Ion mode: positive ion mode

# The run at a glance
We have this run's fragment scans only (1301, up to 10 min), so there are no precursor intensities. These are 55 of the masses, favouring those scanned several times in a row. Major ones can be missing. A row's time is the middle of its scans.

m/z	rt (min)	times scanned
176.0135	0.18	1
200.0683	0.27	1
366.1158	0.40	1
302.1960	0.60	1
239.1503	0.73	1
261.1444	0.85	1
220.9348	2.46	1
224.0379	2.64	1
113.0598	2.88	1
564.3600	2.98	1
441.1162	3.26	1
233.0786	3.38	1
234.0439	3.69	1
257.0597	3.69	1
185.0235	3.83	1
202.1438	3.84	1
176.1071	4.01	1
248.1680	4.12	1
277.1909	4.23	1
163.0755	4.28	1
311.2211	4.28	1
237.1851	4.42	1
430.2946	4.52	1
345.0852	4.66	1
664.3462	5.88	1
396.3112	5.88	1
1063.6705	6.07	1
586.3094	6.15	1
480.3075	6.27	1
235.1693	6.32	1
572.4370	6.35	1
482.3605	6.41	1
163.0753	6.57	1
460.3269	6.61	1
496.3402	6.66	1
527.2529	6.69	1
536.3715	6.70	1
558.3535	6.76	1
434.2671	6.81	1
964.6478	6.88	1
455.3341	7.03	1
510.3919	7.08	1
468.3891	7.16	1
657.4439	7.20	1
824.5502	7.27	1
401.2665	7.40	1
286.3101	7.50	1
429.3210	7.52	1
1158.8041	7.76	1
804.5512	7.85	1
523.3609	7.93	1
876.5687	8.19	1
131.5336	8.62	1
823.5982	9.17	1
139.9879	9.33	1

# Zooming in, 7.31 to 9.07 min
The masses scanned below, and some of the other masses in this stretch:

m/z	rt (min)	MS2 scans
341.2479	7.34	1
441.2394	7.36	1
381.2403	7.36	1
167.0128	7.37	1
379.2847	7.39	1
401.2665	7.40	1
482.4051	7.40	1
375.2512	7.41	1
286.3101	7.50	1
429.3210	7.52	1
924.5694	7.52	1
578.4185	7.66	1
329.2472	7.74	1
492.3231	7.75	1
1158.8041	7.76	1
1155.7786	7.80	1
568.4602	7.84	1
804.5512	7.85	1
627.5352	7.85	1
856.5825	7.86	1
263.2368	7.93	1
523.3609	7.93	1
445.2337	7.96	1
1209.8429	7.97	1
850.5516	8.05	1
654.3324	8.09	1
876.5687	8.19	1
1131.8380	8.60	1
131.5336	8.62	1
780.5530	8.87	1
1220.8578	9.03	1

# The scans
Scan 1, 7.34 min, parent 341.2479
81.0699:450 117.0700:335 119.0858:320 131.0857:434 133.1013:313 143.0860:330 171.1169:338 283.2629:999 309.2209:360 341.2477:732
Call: The ion is C23H33O2+. Confidence 1.00.
Fragment ions: 81.0699: C6H9+ | 117.0700: C9H9+ | 119.0858: C9H11+ | 131.0857: C10H11+ | 133.1013: C10H13+ | 143.0860: C11H11+ | 171.1169: C13H15+ | 309.2209: C22H29O+ loss of CH4O | 341.2477: C23H33O2+ precursor

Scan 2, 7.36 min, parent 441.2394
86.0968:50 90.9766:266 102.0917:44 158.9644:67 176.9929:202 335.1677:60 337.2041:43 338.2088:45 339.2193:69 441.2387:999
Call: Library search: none. Formula: undetermined. By mass alone: 102.0917 C5H12NO+, 86.0968 C5H12N+.

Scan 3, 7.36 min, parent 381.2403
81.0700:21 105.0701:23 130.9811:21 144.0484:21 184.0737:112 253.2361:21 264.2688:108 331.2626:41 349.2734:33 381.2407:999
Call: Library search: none. Formula: undetermined. By mass alone: 105.0701 C8H9+, 81.0700 C6H9+.

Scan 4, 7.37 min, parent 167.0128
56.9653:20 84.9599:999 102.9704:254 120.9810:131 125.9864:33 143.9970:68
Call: Reads as inorganic or metal-containing ion. Confidence 0.80.

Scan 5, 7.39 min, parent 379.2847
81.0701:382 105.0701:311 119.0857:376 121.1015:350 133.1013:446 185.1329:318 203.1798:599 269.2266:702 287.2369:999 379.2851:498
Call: Ion C23H39O4+, likely [M+H]+ of C23H38O4; structure open. Confidence 0.99. Class: Glycerolipids.
Fragment ions: 81.0701: C6H9+ | 105.0701: C8H9+ | 119.0857: C9H11+ | 121.1015: C9H13+ | 133.1013: C10H13+ | 185.1329: C14H17+ | 203.1798: C15H23+ | 269.2266: C20H29+ | 287.2369: C20H31O+ loss of C3H8O3 | 379.2851: C23H39O4+ precursor

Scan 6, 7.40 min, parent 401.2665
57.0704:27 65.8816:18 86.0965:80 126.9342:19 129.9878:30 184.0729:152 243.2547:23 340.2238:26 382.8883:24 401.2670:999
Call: Elutes with scan 5, and the two masses fit one molecule, C23H38O4, as [M+H]+ there and [M+Na]+ here. From this scan alone: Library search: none. Formula: undetermined. By mass alone: 86.0965 C5H12N+, 57.0704 C4H9+.

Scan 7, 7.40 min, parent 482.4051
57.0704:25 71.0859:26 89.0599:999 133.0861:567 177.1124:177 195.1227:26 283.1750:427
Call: Ion C25H56NO7+, likely [M+NH4]+ of C25H52O7; structure open. Confidence 0.89. Class: Organooxygen compounds.
Fragment ions: 283.1750: C12H27O7+
Structure candidates for C25H52O7 [M+NH4]+, most likely first: CCCCCCCCCCCCCOCCOCCOCCOCCOCCOCCO 0.27 | CCCCCCCCCCCC(C)OCCOCCOCCOCCOCCOCCO (in silico) 0.08 | none of these 0.65

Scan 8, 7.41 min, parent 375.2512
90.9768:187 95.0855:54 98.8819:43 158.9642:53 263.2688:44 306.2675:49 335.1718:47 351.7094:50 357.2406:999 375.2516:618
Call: Ion formula probably C21H36NaO4+. Confidence 0.77.
Fragment ions: 95.0855: C7H11+ | 357.2406: C21H34NaO3+ loss of H2O | 375.2516: C21H36NaO4+ precursor
Structure candidates for C21H36O4 [M+Na]+, most likely first: CCCCCC(C)(O)C=CC1CCC(=O)C1CCCCCCC(=O)O 0.18 | none of these 0.82

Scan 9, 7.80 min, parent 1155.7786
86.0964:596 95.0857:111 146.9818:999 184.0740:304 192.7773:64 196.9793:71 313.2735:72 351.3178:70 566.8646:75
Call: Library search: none. Formula: undetermined. By mass alone: 95.0857 C7H11+, 86.0964 C5H12N+.

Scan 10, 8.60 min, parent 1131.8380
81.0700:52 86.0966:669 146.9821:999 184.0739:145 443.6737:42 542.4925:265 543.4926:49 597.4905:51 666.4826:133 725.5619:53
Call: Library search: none. Formula: undetermined. By mass alone: 86.0966 C5H12N+, 81.0700 C6H9+.

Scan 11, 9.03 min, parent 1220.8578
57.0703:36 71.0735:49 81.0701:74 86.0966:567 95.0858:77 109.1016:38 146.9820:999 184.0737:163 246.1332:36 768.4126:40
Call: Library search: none. Formula: undetermined. By mass alone: 95.0858 C7H11+, 86.0966 C5H12N+, 81.0701 C6H9+.

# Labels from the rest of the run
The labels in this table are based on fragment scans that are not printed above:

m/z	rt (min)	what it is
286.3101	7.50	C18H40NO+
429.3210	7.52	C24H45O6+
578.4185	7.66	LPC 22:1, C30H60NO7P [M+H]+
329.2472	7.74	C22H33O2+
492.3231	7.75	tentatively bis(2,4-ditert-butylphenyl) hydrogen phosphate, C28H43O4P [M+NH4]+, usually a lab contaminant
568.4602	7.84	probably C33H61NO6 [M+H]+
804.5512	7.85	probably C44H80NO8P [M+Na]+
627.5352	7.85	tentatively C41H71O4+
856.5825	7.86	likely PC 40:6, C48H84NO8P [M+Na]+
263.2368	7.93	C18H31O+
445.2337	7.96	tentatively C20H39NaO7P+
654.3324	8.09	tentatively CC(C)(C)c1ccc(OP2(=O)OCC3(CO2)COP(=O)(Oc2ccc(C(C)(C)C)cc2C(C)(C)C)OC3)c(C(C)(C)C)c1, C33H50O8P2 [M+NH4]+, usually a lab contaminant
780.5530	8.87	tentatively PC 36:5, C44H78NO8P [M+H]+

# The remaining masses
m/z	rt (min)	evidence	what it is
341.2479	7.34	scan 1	C23H33O2+
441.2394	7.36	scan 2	no label
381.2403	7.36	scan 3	no label
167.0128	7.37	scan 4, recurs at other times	probably an inorganic or metal-containing ion (perhaps background, or a peak's tail)
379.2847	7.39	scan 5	probably C23H38O4 [M+H]+
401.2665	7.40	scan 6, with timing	probably [M+Na]+ of the molecule that gives 379.2847 (C23H38O4)
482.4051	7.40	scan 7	probably C25H52O7 [M+NH4]+
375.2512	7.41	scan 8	tentatively C21H36NaO4+
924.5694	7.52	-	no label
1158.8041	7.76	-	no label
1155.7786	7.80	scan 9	no label
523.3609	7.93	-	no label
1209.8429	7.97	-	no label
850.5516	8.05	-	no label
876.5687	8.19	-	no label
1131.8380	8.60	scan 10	no label
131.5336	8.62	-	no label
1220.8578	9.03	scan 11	no label

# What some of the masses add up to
- At 7.39 min, 2 masses probably come from one molecule, C23H38O4: 379.2847 [M+H]+ and 401.2665 [M+Na]+.